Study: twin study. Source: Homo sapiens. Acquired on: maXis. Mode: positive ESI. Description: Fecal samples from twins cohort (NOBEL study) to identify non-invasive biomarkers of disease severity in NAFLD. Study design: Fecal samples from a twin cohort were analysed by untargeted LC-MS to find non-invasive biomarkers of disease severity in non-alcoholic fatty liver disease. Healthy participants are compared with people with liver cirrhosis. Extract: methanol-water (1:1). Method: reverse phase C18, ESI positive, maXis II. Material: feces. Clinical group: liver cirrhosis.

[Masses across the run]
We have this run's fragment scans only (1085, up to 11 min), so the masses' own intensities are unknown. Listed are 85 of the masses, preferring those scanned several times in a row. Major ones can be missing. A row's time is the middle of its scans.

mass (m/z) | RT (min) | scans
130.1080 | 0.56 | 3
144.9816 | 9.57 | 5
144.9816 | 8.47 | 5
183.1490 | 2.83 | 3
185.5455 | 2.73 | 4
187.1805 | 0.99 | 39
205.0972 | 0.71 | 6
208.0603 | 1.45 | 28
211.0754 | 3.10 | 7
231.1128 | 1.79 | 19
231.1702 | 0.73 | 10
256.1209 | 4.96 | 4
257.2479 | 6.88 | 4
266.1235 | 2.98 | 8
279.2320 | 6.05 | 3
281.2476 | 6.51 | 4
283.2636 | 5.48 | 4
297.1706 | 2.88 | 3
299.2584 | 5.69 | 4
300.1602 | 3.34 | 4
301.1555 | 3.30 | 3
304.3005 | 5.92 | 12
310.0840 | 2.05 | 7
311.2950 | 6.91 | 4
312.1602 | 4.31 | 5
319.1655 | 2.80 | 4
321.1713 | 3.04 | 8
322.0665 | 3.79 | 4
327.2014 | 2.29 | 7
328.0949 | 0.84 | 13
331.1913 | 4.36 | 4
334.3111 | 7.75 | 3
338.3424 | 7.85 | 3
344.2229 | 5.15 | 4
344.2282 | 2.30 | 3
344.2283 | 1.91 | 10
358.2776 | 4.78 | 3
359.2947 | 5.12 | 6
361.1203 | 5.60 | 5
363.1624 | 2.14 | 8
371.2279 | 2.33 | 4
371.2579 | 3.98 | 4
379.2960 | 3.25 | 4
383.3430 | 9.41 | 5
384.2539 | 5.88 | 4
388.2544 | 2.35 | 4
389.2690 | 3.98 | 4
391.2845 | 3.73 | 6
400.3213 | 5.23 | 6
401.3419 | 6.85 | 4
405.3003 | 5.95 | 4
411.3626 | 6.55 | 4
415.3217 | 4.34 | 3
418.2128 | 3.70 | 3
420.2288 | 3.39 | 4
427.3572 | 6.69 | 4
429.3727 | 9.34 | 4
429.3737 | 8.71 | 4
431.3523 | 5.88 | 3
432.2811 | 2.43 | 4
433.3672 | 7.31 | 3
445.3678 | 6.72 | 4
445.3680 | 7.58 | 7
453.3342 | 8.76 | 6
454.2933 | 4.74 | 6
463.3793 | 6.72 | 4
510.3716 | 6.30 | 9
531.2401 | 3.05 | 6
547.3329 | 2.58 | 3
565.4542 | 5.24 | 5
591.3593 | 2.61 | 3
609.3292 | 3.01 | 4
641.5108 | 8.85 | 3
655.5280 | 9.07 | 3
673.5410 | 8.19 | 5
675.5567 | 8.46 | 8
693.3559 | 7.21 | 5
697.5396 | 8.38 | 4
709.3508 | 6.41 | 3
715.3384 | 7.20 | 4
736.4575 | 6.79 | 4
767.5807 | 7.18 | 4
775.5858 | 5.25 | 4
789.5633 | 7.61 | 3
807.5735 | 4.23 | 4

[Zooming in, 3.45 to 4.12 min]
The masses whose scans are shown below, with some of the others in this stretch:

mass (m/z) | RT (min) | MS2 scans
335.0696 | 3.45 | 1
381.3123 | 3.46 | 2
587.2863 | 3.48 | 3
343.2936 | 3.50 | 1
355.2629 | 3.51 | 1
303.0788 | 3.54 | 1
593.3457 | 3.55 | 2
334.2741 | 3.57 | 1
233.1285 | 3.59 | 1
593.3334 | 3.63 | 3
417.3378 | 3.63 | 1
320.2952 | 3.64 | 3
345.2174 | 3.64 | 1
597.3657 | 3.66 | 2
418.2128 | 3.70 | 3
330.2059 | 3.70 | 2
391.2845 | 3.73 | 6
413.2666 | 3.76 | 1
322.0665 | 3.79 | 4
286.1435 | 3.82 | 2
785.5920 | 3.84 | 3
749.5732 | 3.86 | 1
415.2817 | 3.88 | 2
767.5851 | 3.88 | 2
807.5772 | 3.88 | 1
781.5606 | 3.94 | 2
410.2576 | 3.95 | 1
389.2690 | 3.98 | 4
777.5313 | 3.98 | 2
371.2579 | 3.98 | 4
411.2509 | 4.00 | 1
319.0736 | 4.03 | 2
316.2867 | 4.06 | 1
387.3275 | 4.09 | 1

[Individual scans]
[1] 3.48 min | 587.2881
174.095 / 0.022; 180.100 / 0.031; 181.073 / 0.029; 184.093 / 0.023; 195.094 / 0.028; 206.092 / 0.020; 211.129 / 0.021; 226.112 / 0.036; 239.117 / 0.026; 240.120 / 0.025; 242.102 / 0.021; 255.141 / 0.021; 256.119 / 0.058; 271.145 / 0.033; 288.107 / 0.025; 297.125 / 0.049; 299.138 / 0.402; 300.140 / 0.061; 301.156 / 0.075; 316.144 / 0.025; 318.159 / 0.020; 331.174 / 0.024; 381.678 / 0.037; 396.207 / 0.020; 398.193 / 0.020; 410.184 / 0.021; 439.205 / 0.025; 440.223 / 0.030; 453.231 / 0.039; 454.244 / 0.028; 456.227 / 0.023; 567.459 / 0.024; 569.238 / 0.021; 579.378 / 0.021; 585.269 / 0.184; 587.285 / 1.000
Best ion formula, uncertain: C33H39N4O6+. Class: Tetrapyrroles and derivatives.
Chance of each structure for C33H38N4O6 [M+H]+:
CCC1=C(C)C(C=c2[nH]c(=Cc3[nH]c(C=C4NC(=O)C(C)=C4CC)c(C)c3CCC(=O)O)c(CCC(=O)O)c2C)=NC1=O 0.14
CC=C1C(=Cc2[nH]c(C=c3[nH]c(=CC4=NC(=O)C(CC)=C4C)c(C)c3CCC(=O)O)c(CCC(=O)O)c2C)N=C(O)C1C 0.09
other 0.77
Peak assignments:
m/z 587.285 C33H39N4O6+ precursor
m/z 456.227 C28H30N3O3+
m/z 410.184 C26H24N3O2+
m/z 398.193 C23H28NO5+
m/z 331.174 C17H23N4O3+
m/z 318.159 C20H20N3O+
m/z 301.156 C22H21O+
m/z 299.138 C17H19N2O3+
m/z 297.125 C22H17O+
m/z 271.145 C21H19+
m/z 256.119 C15H16N2O2+•
m/z 242.102 C11H16NO5+
m/z 239.117 C15H15N2O+
m/z 211.129 C7H19N2O5+
m/z 206.092 C10H12N3O2+
m/z 184.093 C4H14N3O5+
m/z 180.100 C10H14NO2+

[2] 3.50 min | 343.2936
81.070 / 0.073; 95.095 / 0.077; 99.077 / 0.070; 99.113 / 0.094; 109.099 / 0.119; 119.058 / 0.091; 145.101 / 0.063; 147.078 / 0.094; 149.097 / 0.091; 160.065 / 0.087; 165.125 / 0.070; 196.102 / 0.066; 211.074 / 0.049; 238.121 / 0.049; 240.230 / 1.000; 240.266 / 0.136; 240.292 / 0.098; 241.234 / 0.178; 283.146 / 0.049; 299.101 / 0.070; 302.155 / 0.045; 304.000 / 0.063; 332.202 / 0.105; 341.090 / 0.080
Composition C19H39N2O3+; not identified further. Class: Carboxylic acids and derivatives. This scan alone may not settle the call.
Peak assignments:
m/z 240.230 C15H30NO+
m/z 145.101 C11H13+
m/z 81.070 C6H9+

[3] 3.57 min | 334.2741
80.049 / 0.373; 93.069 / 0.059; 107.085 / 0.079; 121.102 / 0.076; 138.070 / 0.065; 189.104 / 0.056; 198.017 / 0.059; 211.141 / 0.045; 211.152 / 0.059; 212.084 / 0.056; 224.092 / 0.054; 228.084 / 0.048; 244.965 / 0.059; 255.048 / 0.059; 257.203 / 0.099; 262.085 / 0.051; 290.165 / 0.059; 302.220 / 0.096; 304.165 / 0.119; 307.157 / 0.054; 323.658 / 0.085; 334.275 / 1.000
Low-mass fragments fit 107.085 C8H11+, 93.069 C7H9+, 80.049 C5H6N+.

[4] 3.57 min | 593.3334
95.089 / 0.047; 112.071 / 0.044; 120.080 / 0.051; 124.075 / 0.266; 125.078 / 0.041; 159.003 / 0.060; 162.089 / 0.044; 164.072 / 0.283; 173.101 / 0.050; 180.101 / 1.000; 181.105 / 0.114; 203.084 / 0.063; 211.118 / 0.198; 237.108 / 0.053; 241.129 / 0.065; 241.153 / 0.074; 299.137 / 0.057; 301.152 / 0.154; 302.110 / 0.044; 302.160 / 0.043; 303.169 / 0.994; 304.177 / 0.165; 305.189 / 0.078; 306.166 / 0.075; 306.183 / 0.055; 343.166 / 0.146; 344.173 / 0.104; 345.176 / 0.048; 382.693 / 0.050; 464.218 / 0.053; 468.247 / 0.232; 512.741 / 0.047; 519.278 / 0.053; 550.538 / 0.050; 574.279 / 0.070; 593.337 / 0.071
Likely formula C33H44N4O6 ([M+H]+, ion C33H45N4O6+). Class: Tetrapyrroles and derivatives.
Chance of each structure for C33H44N4O6 [M+H]+:
Urobilinogen, CCC1=C(C)C(Cc2[nH]c(Cc3[nH]c(CC4NC(=O)C(C)=C4CC)c(C)c3CCC(=O)O)c(CCC(=O)O)c2C)NC1=O 0.47
CCC1=C(C)C(Cc2[nH]c(Cc3[nH]c(CC4NC(=O)C(CC)=C4C)c(C)c3CCC(=O)O)c(CCC(=O)O)c2C)NC1=O 0.14
other 0.39
Peak assignments:
m/z 593.337 C33H45N4O6+ precursor
m/z 468.247 C26H34N3O5+
m/z 464.218 C31H30NO3+
m/z 344.173 C22H22N3O+
m/z 306.183 C21H24NO+
m/z 305.189 C22H25O+
m/z 304.177 C17H24N2O3+•
m/z 303.169 C17H23N2O3+
m/z 301.152 C17H21N2O3+
m/z 299.137 C17H19N2O3+
m/z 241.153 C12H21N2O3+
m/z 237.108 C8H17N2O6+
m/z 211.118 C9H15N4O2+
m/z 203.084 C16H11+
m/z 180.101 C10H14NO2+
m/z 159.003 C4H3N2O5+
m/z 124.075 C7H10NO+
m/z 120.080 C8H10N+

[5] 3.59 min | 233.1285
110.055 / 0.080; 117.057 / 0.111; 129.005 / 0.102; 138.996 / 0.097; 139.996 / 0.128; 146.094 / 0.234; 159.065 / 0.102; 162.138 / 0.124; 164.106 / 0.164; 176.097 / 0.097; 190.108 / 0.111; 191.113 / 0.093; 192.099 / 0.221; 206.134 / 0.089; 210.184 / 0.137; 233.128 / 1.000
Best ion formula, uncertain: C13H17N2O2+.

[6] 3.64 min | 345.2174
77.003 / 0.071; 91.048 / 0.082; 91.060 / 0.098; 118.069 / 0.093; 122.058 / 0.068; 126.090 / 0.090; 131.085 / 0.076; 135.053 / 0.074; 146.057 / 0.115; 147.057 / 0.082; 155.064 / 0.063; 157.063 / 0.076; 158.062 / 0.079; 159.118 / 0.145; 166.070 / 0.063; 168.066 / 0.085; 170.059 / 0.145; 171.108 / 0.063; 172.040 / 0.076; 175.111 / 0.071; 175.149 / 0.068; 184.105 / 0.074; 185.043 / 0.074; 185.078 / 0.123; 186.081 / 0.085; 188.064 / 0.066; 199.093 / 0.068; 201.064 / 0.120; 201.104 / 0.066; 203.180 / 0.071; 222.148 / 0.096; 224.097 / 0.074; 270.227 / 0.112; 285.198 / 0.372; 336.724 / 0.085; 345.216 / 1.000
Best ion formula, uncertain: C20H29N2O3+. This scan alone may not settle the call.

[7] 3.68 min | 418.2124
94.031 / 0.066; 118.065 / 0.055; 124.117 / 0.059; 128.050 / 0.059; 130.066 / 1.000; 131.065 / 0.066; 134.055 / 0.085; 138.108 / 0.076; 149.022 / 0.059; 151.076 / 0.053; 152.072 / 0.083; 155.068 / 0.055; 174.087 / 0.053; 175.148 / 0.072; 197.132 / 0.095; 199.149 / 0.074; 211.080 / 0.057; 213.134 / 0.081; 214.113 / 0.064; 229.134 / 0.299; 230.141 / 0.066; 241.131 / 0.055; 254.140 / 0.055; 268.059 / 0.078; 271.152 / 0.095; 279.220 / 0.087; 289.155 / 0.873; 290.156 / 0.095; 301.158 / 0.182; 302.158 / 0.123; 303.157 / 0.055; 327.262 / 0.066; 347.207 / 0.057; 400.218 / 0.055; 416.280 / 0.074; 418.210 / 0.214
Best ion formula, uncertain: C25H28N3O3+. This scan alone may not settle the call.

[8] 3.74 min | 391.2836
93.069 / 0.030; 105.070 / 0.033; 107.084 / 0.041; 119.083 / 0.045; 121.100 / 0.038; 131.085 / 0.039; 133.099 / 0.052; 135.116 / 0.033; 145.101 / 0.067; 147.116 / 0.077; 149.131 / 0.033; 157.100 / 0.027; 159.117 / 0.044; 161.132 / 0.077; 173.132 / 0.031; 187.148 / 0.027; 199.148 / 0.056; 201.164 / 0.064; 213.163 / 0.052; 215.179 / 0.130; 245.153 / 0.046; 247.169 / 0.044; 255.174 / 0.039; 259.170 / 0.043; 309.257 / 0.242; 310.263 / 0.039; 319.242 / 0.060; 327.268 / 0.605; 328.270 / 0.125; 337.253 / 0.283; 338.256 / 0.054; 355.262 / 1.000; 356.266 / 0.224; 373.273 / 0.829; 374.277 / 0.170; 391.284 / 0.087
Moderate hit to 12-Ketolithocholic acid, CC(CCC(=O)O)C1CCC2C3CCC4CC(O)CCC4(C)C3CC(=O)C12C; C24H38O4 as [M+H]+. The formula is firmer than the structure. Compound class: Lipids and lipid-like molecules > Steroids and steroid derivatives.
Peak assignments:
m/z 391.284 C24H39O4+ precursor
m/z 373.273 C24H37O3+
m/z 355.262 C24H35O2+
m/z 327.268 C23H35O+
m/z 319.242 C24H31+
m/z 309.257 C23H33+
m/z 247.169 C16H23O2+
m/z 245.153 C16H21O2+
m/z 215.179 C16H23+
m/z 213.163 C16H21+
m/z 201.164 C15H21+
m/z 199.148 C15H19+
m/z 187.148 C14H19+
m/z 173.132 C13H17+
m/z 161.132 C12H17+
m/z 159.117 C12H15+
m/z 157.100 C12H13+
m/z 149.131 C11H17+
m/z 147.116 C11H15+
m/z 145.101 C11H13+
m/z 135.116 C10H15+
m/z 131.085 C10H11+
m/z 121.100 C9H13+
m/z 107.084 C8H11+
m/z 105.070 C8H9+

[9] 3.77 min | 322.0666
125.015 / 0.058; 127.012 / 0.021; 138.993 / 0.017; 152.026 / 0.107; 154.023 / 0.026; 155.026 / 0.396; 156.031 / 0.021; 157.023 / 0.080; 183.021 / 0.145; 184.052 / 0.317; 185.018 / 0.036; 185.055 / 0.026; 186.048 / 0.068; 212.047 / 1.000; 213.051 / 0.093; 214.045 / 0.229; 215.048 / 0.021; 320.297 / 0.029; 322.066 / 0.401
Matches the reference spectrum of Clopidogrel. Formula C16H16ClNO2S, ion [M+H]+, structure COC(=O)C(c1ccccc1Cl)N1CCc2sccc2C1. Belongs to Carboxylic acids and derivatives.
Peak assignments:
m/z 322.066 C16H17ClNO2S+ precursor
m/z 214.045 C10H13ClNS+
m/z 212.047 C10H11ClNO2+
m/z 185.018 C9H10ClS+
m/z 184.052 C9H11ClNO+
m/z 155.026 C8H8ClO+
m/z 152.026 C8H7ClN+
m/z 125.015 C7H6Cl+ chlorobenzyl

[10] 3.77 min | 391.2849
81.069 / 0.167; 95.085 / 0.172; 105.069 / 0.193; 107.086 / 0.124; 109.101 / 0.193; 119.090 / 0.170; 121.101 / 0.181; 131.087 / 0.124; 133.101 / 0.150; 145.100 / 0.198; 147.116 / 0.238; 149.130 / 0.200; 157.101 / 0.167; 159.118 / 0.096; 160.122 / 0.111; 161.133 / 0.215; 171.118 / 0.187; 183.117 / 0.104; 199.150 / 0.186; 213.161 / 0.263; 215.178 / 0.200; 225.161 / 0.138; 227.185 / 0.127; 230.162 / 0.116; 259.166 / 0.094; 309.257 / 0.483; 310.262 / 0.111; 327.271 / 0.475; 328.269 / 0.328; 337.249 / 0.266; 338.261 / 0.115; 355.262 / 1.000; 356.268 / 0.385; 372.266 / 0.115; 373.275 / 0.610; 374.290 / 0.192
Likely formula C24H38O4 ([M+H]+, ion C24H39O4+). Class: Steroids and steroid derivatives.
Chance of each structure for C24H38O4 [M+H]+:
12-Ketolithocholic acid, CC(CCC(=O)O)C1CCC2C3CCC4CC(O)CCC4(C)C3CC(=O)C12C 0.20
3beta-Hydroxy-11-oxo-5beta-cholan-24-oic Acid, CC(CCC(=O)O)C1CCC2C3CCC4CC(O)CCC4(C)C3C(=O)CC12C 0.06
3a,7k-chenodeoxy-cholic-acid, CC(CCC(=O)O)C1CCC2C3C(=O)CC4CC(O)CCC4(C)C3CCC12C 0.06
7beta-Hydroxy-12-oxo-5beta-cholan-24-oic Acid, CC(CCC(=O)O)C1CCC2C3C(O)CC4CCCCC4(C)C3CC(=O)C12C 0.03
other 0.65
Peak assignments:
m/z 372.266 C24H36O3+•
m/z 356.268 C24H36O2+•
m/z 355.262 C24H35O2+
m/z 337.249 C24H33O+
m/z 309.257 C23H33+
m/z 215.178 C16H23+
m/z 183.117 C14H15+
m/z 157.101 C12H13+
m/z 147.116 C11H15+
m/z 145.100 C11H13+
m/z 133.101 C10H13+
m/z 121.101 C9H13+
m/z 109.101 C8H13+
m/z 107.086 C8H11+
m/z 105.069 C8H9+
m/z 95.085 C7H11+
m/z 81.069 C6H9+

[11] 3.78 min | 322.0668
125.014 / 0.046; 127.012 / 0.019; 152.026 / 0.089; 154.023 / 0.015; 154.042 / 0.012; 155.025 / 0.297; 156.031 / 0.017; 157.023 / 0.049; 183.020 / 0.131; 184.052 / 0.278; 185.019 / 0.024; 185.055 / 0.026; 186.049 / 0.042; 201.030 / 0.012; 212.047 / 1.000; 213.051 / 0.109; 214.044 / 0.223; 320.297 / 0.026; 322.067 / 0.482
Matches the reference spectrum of Clopidogrel. Formula C16H16ClNO2S, ion [M+H]+, structure COC(=O)C(c1ccccc1Cl)N1CCc2sccc2C1. Belongs to Organic acids and derivatives > Carboxylic acids and derivatives.
Peak assignments:
m/z 322.067 C16H17ClNO2S+ precursor
m/z 214.044 C10H13ClNS+
m/z 184.052 C9H11ClNO+
m/z 183.020 C9H8ClO2+ (*C(C(=O)OC)c1ccccc1Cl)
m/z 155.025 C8H8ClO+
m/z 152.026 C8H7ClN+
m/z 125.014 C7H6Cl+ chlorobenzyl

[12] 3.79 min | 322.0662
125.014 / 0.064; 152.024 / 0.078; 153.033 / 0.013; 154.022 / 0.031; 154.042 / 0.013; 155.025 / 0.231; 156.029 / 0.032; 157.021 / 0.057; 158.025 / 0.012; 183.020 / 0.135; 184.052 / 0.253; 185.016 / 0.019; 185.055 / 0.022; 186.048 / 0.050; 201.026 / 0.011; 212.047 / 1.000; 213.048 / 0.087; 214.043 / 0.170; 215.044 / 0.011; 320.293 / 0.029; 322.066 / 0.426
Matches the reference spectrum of Clopidogrel. Formula C16H16ClNO2S, ion [M+H]+, structure COC(=O)C(c1ccccc1Cl)N1CCc2sccc2C1. Belongs to Organic acids and derivatives > Carboxylic acids and derivatives.
Peak assignments:
m/z 322.066 C16H17ClNO2S+ precursor
m/z 214.043 C10H13ClNS+
m/z 212.047 C10H11ClNO2+
m/z 184.052 C9H11ClNO+
m/z 183.020 C9H8ClO2+ (*C(C(=O)OC)c1ccccc1Cl)
m/z 155.025 C8H8ClO+
m/z 125.014 C7H6Cl+ chlorobenzyl

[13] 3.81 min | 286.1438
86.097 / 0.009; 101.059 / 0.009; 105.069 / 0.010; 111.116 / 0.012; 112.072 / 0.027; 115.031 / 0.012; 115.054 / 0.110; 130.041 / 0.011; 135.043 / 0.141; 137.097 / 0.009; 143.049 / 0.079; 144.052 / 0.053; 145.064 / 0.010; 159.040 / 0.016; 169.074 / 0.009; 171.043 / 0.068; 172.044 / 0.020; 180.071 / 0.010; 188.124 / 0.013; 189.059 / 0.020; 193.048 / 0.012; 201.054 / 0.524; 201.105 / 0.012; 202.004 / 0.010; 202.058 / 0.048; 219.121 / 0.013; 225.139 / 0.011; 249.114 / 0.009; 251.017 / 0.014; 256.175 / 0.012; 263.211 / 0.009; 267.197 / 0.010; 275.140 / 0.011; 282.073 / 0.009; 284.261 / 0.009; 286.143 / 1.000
Composition C17H20NO3+; not identified further. Class: Benzodioxoles.
Peak assignments:
m/z 286.143 C17H20NO3+ precursor
m/z 201.054 C12H9O3+
m/z 171.043 C11H7O2+
m/z 143.049 C10H7O+
m/z 135.043 C8H7O2+
m/z 115.054 C9H7+

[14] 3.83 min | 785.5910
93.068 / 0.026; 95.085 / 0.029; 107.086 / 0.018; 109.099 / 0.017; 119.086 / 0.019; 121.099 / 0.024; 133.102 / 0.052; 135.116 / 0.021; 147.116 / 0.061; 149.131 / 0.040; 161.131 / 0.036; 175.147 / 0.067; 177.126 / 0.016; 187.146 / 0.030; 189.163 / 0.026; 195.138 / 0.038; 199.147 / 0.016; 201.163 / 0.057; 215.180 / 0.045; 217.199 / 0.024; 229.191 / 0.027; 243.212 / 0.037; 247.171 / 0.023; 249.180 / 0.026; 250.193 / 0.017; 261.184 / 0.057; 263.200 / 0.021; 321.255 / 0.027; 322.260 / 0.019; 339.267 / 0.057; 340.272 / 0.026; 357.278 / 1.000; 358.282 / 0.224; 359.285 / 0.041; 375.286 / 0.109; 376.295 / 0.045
Composition C48H81O8+; not identified further. Class: Steroids and steroid derivatives.
Peak assignments:
m/z 375.286 C24H39O3+
m/z 357.278 C24H37O2+
m/z 339.267 C24H35O+
m/z 261.184 C17H25O2+
m/z 201.163 C15H21+
m/z 175.147 C13H19+
m/z 149.131 C11H17+
m/z 147.116 C11H15+

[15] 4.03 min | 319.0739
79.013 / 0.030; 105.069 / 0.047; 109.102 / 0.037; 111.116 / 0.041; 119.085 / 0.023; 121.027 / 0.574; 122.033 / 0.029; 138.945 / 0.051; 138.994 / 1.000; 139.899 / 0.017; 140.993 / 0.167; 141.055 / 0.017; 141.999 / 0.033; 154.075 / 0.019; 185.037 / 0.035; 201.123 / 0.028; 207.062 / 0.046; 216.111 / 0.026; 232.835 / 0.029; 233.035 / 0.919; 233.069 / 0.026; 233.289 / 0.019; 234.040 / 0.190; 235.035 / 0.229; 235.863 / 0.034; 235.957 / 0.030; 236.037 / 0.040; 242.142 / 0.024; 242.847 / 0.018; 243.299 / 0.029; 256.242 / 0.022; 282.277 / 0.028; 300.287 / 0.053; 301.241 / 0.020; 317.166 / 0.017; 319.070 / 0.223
C17H15ClO4, seen as [M+H]+. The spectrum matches Fenofibric acid, CC(C)(Oc1ccc(C(=O)c2ccc(Cl)cc2)cc1)C(=O)O (MSI level 2). Compound class: Benzenoids > Benzene and substituted derivatives.
Peak assignments:
m/z 319.070 C17H16ClO4+ precursor
m/z 233.035 C13H10ClO2+ (*Oc1ccc(C(=O)c2ccc(Cl)cc2)cc1)
m/z 138.994 C7H4ClO+ (*C(=O)c1ccc(Cl)cc1)
m/z 121.027 C7H5O2+

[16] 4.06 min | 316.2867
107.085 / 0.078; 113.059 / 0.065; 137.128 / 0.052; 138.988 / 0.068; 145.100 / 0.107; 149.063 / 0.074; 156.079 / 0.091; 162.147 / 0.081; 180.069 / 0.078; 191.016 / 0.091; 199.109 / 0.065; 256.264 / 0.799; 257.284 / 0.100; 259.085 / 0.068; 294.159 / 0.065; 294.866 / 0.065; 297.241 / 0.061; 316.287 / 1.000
Precursor loses C2H4O2 to 256.264. Low-mass fragments fit 113.059 C6H9O2+, 107.085 C8H11+.

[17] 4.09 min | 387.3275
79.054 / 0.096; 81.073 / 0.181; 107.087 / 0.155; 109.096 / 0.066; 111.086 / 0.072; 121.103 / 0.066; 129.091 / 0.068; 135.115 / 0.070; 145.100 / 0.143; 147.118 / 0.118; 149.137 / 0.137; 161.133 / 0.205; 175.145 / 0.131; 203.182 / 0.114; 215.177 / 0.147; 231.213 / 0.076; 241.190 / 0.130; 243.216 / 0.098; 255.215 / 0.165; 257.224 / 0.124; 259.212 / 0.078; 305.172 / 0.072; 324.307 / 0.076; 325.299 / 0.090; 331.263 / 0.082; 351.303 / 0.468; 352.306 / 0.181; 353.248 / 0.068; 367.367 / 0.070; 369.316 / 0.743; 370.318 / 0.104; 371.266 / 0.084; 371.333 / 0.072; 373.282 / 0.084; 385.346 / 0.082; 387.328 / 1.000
Precursor loses H2O to 369.316, 2 H2O to 351.303, C4H8 to 331.263. Low-mass fragments fit 129.091 C7H13O2+, 79.054 C6H7+.

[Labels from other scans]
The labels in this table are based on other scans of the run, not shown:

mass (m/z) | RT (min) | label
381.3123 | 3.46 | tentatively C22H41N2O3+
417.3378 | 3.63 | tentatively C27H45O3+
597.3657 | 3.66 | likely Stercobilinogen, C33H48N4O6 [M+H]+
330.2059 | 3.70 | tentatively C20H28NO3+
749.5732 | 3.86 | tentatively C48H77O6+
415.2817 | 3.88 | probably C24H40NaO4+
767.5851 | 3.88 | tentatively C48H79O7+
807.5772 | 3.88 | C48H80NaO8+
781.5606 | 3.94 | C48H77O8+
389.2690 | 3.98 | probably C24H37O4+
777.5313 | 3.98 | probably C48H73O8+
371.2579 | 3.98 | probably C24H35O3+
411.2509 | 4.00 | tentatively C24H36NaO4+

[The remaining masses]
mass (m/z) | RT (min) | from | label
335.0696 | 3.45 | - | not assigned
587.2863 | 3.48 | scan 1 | tentatively C33H39N4O6+
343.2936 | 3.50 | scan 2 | probably C19H39N2O3+
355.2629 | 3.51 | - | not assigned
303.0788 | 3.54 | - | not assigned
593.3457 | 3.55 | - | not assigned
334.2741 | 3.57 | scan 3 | not assigned
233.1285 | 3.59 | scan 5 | tentatively C13H17N2O2+
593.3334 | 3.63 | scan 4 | probably C33H44N4O6 [M+H]+
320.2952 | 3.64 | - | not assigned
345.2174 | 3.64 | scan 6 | tentatively C20H29N2O3+
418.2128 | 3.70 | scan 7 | tentatively C25H28N3O3+
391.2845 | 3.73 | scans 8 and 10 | tentatively 12-Ketolithocholic acid or an isomer, C24H38O4 [M+H]+
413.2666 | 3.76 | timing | probably [M+Na]+ of the molecule that gives 391.2845 (tentatively 12-Ketolithocholic acid or an isomer)
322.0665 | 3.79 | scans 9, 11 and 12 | putatively Clopidogrel, C16H16ClNO2S [M+H]+
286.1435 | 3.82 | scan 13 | C17H20NO3+
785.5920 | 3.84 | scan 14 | C48H81O8+
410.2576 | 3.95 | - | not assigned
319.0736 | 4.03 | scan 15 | putatively Fenofibric acid, C17H15ClO4 [M+H]+
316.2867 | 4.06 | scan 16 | not assigned
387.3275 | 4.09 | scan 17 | not assigned

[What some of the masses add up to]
- At 3.73 min, 2 masses probably come from one molecule, tentatively 12-Ketolithocholic acid or an isomer (C24H38O4): 391.2845 [M+H]+ and 413.2666 [M+Na]+.